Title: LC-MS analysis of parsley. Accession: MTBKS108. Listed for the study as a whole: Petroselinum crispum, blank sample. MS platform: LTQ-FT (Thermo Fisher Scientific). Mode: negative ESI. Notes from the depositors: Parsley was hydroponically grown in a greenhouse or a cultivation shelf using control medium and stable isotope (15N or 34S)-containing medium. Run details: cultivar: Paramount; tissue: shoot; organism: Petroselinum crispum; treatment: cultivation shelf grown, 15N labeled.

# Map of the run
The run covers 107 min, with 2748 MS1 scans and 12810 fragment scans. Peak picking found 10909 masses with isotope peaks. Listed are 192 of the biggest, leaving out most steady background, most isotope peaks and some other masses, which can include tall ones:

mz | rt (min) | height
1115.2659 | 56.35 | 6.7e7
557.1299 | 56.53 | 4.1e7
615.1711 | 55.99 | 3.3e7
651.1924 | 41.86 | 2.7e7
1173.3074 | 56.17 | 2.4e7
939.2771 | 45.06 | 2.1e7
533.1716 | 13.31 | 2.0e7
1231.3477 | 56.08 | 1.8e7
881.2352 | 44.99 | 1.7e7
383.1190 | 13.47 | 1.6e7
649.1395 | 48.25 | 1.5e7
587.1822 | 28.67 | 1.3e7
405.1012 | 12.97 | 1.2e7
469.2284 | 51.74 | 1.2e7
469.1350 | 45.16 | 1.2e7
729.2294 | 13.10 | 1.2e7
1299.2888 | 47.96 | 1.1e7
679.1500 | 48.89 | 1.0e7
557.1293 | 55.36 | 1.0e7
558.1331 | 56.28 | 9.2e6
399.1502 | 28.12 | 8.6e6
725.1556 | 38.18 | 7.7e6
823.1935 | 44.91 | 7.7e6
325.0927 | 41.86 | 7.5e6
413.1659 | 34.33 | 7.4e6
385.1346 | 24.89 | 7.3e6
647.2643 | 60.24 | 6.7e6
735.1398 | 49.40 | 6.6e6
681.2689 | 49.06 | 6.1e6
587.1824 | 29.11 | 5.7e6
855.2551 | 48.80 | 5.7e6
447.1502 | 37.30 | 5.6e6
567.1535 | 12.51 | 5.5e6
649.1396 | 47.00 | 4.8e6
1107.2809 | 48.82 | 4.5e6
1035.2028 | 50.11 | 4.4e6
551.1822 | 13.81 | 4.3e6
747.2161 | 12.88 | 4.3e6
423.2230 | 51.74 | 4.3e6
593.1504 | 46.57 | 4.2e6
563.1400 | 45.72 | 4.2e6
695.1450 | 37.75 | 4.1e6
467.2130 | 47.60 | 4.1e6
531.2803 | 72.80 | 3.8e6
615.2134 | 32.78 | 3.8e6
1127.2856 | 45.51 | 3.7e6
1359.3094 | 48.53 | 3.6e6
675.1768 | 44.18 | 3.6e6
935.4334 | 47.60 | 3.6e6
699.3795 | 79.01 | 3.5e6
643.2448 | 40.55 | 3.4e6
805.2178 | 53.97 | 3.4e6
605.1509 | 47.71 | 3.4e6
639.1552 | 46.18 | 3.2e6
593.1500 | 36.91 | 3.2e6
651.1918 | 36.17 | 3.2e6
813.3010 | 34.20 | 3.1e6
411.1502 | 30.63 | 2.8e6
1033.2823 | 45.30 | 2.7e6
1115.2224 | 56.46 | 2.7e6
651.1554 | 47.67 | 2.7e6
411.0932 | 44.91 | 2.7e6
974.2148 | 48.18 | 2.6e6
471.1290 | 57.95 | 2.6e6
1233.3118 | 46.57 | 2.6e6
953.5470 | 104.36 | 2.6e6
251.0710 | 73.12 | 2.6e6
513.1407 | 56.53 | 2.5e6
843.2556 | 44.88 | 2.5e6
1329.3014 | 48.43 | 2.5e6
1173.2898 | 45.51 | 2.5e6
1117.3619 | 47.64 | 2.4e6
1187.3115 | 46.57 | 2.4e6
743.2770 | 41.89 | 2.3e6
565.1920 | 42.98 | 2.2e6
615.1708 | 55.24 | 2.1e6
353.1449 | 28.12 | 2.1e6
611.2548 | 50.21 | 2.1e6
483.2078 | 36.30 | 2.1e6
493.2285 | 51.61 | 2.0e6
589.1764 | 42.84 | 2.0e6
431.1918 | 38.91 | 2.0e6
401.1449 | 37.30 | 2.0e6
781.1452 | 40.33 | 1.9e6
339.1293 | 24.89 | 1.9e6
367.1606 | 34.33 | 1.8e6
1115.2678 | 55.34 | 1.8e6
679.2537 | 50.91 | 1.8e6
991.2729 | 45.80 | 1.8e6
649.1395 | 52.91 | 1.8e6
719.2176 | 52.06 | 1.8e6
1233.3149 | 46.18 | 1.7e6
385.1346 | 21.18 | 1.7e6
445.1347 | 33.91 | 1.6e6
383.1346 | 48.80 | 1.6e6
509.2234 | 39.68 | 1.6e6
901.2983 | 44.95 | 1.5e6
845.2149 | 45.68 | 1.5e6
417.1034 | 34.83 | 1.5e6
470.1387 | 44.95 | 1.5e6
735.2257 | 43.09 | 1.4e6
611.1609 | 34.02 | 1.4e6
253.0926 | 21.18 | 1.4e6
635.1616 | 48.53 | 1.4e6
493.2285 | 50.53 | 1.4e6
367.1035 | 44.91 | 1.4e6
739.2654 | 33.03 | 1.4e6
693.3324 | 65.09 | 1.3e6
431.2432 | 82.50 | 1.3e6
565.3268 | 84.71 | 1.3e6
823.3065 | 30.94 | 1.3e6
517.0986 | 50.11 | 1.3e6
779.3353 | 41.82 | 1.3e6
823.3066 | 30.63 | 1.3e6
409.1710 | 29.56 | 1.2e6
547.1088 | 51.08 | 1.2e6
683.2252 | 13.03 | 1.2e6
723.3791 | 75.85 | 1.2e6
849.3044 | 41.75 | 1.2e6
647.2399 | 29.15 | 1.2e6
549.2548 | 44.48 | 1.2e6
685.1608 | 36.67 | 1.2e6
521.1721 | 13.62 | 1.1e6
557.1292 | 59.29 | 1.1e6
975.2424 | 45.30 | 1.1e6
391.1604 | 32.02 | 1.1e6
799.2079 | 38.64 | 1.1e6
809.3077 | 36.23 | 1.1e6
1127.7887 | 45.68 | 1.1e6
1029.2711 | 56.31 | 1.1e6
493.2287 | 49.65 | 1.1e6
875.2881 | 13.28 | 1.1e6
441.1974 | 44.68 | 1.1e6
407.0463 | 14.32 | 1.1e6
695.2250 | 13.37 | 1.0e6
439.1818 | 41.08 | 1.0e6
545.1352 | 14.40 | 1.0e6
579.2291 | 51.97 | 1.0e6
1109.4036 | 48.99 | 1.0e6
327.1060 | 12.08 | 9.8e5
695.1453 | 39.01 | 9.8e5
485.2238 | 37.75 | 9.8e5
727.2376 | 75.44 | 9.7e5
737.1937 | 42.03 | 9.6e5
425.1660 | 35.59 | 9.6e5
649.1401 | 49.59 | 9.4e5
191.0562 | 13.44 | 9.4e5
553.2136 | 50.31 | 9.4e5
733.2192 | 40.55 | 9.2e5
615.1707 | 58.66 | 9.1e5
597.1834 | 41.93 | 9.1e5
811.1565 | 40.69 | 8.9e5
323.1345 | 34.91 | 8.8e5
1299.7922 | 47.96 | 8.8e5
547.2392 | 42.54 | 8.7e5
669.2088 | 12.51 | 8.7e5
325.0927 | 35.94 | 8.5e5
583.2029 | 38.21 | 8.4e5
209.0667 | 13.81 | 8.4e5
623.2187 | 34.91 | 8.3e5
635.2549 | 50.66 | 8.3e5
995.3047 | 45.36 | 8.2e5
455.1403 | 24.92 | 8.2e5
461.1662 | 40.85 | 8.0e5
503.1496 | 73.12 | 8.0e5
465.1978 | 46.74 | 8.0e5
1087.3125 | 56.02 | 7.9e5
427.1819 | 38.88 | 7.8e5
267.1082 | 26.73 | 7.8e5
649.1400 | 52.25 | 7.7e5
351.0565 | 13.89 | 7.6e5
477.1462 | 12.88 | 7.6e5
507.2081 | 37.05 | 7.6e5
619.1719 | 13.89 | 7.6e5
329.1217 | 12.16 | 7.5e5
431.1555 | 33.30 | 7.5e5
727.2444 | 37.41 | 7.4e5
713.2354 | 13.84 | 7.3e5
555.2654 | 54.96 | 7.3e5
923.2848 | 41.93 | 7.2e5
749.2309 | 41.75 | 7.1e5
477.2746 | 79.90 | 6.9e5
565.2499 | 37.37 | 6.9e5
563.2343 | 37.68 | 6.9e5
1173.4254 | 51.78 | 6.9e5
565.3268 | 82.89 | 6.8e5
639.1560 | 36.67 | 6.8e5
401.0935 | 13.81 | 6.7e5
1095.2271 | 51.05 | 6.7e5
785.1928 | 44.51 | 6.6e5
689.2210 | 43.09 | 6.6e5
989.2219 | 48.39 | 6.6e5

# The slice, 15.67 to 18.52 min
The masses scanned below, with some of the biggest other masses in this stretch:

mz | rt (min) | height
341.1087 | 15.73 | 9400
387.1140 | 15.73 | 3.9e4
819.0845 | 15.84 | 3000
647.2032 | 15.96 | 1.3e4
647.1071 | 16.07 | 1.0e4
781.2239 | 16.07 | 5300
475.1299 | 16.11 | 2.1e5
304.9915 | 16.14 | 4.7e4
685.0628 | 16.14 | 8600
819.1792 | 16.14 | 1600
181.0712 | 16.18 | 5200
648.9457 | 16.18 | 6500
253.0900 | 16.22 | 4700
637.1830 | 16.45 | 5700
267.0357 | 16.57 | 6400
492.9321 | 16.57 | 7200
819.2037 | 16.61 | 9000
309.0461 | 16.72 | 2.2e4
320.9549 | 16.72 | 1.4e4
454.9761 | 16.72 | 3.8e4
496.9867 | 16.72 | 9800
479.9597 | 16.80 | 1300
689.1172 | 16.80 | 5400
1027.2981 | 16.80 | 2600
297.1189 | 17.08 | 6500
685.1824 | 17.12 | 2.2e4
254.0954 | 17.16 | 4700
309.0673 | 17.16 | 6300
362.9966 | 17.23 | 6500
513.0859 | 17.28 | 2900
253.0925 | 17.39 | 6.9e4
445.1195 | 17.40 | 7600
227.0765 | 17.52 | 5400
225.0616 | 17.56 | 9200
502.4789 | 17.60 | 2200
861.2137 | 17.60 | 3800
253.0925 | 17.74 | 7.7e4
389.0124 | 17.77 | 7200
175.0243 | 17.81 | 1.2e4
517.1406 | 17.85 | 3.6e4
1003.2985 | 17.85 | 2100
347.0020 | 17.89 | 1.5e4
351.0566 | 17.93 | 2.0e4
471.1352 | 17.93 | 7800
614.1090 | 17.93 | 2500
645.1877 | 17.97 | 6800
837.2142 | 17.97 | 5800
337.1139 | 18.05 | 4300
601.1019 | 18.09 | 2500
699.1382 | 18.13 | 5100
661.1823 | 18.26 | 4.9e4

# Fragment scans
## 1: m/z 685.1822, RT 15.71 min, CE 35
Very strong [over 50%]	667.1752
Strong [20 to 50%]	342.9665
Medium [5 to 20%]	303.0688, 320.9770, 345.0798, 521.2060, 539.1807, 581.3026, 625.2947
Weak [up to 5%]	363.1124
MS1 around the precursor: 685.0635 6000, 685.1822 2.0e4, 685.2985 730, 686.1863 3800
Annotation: The ion is best explained as C32H40BrF2O9-.
Fragment ions:
667.1752 = C32H38BrF2O8-
345.0798 = C15H15F2O7-
342.9665 = C9H12BrO9-

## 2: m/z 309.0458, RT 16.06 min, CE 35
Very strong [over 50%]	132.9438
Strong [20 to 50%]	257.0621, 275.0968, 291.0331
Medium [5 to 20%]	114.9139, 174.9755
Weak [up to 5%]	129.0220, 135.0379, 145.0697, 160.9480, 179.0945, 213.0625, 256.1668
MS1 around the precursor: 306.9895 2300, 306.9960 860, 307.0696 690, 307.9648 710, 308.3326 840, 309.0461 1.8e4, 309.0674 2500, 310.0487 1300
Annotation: Likely inorganic or metal-containing ion. This scan alone may not settle the call. Estimated probability 0.78.

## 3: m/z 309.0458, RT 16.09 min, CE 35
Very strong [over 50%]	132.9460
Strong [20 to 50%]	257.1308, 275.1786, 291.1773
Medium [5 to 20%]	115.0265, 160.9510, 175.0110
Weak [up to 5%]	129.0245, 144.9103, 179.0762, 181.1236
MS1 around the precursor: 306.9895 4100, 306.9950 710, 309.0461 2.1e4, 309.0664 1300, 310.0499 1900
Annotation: Likely inorganic or metal-containing ion. This scan alone may not settle the call. Estimated probability 0.78.

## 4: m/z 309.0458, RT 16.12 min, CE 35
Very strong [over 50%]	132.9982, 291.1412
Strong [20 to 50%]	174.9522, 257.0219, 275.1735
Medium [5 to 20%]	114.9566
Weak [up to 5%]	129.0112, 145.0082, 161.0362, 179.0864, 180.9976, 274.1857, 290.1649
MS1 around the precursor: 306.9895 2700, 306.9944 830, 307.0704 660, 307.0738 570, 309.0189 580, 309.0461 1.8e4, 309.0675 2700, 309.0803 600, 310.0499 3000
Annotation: Likely inorganic or metal-containing ion. This scan alone may not settle the call. Estimated probability 0.78.

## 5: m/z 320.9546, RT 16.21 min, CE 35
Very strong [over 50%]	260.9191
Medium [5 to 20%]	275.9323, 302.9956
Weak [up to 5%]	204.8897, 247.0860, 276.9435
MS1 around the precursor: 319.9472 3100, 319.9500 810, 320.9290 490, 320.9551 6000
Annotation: Likely inorganic or metal-containing ion. Estimated probability 0.65.

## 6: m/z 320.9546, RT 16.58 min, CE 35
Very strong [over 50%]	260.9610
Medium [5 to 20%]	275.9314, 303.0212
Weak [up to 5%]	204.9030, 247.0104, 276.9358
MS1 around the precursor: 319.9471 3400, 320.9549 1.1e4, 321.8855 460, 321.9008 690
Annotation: Likely inorganic or metal-containing ion. Estimated probability 0.65.

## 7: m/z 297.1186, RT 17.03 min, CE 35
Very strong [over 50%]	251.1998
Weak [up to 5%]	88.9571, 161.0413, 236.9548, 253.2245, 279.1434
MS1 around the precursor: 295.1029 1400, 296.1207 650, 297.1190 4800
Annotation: Tentative composition C11H21O9-. This scan alone may not settle the call. Much of the strong signal is not assigned to this ion.

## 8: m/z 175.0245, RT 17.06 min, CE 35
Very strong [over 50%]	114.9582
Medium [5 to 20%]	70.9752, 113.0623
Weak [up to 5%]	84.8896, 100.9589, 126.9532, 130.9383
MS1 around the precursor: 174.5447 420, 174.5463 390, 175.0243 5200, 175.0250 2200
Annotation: Tentative composition C6H7O6-. This scan alone may not settle the call. Much of the strong signal is not assigned to this ion.

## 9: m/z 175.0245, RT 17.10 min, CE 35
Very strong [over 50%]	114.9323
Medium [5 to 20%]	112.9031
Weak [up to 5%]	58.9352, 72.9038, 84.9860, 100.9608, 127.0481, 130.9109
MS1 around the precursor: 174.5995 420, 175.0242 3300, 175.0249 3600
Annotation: Tentative composition C6H7O6-. This scan alone may not settle the call. Much of the strong signal is not assigned to this ion. The spectrum may be mixed.

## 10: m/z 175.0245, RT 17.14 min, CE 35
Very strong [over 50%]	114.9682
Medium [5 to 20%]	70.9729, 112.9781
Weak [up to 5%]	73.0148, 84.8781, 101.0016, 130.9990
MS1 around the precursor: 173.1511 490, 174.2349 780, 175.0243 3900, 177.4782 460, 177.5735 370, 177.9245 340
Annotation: Tentative composition C6H7O6-. This scan alone may not settle the call. Much of the strong signal is not assigned to this ion.

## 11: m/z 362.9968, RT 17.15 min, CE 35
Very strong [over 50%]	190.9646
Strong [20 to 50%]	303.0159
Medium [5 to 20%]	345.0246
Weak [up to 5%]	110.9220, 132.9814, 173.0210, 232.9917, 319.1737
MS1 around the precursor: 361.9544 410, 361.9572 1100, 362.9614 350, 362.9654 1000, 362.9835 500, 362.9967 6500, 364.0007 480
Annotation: Likely inorganic or metal-containing ion. This scan alone may not settle the call. Estimated probability 0.78.

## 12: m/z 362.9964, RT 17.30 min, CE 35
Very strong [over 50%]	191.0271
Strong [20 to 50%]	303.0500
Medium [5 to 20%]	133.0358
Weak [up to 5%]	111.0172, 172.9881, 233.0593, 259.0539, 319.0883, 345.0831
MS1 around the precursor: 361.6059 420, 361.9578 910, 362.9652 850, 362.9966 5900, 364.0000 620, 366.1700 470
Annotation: Likely inorganic or metal-containing ion. This scan alone may not settle the call. Estimated probability 0.78.

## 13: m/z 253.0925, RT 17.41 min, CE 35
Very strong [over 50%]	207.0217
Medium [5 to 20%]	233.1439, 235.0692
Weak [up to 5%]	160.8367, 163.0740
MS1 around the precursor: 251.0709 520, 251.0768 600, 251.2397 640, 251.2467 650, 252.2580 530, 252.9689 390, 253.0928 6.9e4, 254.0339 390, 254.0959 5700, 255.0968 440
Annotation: Tentative composition C9H17O8-. Much of the strong signal is not assigned to this ion.

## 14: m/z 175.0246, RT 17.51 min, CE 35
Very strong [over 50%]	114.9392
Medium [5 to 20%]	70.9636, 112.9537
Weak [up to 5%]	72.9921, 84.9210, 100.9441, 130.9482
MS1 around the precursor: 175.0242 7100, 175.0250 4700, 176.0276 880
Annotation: Tentative composition C6H7O6-. Much of the strong signal is not assigned to this ion.

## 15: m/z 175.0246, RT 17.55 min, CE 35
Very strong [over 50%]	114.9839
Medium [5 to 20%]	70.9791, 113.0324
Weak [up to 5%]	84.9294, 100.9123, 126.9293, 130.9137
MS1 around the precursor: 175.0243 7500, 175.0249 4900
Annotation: Tentative composition C6H7O6-. This scan alone may not settle the call. Much of the strong signal is not assigned to this ion.

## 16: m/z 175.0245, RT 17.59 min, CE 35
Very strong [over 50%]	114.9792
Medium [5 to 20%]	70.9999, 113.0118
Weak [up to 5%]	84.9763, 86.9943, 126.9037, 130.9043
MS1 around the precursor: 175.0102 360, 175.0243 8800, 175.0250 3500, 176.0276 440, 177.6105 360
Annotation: Tentative composition C6H7O6-. This scan alone may not settle the call. Much of the strong signal is not assigned to this ion.

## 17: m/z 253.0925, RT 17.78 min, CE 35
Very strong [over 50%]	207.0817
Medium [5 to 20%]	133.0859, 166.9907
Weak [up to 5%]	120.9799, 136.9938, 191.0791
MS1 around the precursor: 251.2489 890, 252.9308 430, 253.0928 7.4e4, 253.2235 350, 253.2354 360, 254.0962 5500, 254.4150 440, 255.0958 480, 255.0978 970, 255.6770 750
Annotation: Tentative composition C9H17O8-. Much of the strong signal is not assigned to this ion.

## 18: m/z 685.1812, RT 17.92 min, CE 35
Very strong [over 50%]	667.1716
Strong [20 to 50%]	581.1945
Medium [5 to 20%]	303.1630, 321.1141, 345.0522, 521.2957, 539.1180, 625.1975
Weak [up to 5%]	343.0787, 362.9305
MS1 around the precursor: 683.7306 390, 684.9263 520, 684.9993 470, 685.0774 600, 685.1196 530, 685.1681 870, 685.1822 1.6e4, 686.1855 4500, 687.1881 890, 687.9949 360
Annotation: Neutral losses: H2O to 667.1716. Ranked ion formulas (unconfirmed): C39H29N2O10- 0.54. Top candidate: [M-H]- of C39H30N2O10. Assuming C39H29N2O10-: fragments: 667.1716 C39H27N2O9-, 321.1141 C20H17O4-.

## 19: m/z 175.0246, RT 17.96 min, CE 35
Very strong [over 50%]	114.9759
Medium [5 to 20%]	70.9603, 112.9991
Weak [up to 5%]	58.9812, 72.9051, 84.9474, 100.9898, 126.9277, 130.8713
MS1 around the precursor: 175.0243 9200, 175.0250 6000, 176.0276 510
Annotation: Tentative composition C6H7O6-. This scan alone may not settle the call. Much of the strong signal is not assigned to this ion.

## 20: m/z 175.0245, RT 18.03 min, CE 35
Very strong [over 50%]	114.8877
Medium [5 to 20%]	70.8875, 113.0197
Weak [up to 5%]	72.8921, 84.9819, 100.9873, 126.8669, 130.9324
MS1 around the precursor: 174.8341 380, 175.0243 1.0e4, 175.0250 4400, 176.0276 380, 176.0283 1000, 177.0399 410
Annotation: Tentative composition C6H7O6-. Much of the strong signal is not assigned to this ion.

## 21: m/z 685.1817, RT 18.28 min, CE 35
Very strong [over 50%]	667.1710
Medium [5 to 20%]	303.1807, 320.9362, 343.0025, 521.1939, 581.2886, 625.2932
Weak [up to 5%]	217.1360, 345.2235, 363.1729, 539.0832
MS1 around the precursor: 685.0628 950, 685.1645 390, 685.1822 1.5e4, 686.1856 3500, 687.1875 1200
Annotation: Neutral losses: H2O to 667.1710. Ranked ion formulas (unconfirmed): C29H35FN2O14P- 0.64. Top candidate: [M-H]- of C29H36FN2O14P. Assuming C29H35FN2O14P-: assigned product ions: 667.1710 C29H33FN2O13P-, 303.1807 C15H27O6-.

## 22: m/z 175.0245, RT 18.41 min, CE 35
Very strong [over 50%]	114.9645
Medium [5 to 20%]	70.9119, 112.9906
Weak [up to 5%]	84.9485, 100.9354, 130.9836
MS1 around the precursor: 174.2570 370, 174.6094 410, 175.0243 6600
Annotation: Composition C6H7O6-; not identified further. This scan alone may not settle the call. Much of the strong signal is not assigned to this ion.

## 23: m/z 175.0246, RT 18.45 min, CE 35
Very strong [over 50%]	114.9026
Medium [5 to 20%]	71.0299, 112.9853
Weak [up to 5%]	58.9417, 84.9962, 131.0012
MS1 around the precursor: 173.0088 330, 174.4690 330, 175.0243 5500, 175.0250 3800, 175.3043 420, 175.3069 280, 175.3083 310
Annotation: Tentative composition C6H7O6-. Much of the strong signal is not assigned to this ion. The spectrum may be mixed.

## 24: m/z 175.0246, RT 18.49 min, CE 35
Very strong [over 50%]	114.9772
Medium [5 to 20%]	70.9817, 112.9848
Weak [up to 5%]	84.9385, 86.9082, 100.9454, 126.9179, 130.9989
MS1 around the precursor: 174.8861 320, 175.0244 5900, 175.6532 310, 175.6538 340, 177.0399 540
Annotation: Composition C6H7O6-; not identified further. This scan alone may not settle the call. Much of the strong signal is not assigned to this ion.

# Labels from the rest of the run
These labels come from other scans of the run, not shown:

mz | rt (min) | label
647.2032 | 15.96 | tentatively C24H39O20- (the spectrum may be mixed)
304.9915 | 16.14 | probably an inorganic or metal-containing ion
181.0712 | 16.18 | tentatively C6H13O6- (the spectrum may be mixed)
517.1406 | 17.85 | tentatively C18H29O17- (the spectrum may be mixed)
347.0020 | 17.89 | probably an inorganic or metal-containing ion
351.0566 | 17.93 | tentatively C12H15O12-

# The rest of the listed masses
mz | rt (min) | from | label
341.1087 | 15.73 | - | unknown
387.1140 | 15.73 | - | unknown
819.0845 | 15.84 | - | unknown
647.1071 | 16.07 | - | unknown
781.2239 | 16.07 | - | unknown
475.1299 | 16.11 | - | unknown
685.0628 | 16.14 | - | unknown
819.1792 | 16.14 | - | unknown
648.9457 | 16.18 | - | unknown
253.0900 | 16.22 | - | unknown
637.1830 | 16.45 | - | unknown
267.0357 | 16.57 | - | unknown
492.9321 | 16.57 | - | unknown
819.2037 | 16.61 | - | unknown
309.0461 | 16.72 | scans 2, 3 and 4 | probably an inorganic or metal-containing ion
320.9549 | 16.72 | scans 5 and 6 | probably an inorganic or metal-containing ion
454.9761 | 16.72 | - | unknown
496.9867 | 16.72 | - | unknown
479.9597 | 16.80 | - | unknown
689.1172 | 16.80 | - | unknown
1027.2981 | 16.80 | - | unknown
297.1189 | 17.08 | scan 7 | tentatively C11H21O9- (the spectrum may be mixed)
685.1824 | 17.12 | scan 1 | C32H40BrF2O9-
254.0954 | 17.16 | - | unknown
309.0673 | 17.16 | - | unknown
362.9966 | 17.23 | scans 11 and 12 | probably an inorganic or metal-containing ion
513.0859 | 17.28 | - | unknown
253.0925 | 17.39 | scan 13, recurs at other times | tentatively C9H17O8- (the spectrum may be mixed) (perhaps background, or a peak's tail)
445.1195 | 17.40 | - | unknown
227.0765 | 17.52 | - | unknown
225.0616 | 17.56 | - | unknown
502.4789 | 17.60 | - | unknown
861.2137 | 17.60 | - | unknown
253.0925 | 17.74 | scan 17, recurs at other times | tentatively C9H17O8- (the spectrum may be mixed) (perhaps background, or a peak's tail)
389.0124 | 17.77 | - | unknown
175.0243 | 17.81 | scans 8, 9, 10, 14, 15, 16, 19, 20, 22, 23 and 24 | tentatively C6H7O6- (the spectrum may be mixed)
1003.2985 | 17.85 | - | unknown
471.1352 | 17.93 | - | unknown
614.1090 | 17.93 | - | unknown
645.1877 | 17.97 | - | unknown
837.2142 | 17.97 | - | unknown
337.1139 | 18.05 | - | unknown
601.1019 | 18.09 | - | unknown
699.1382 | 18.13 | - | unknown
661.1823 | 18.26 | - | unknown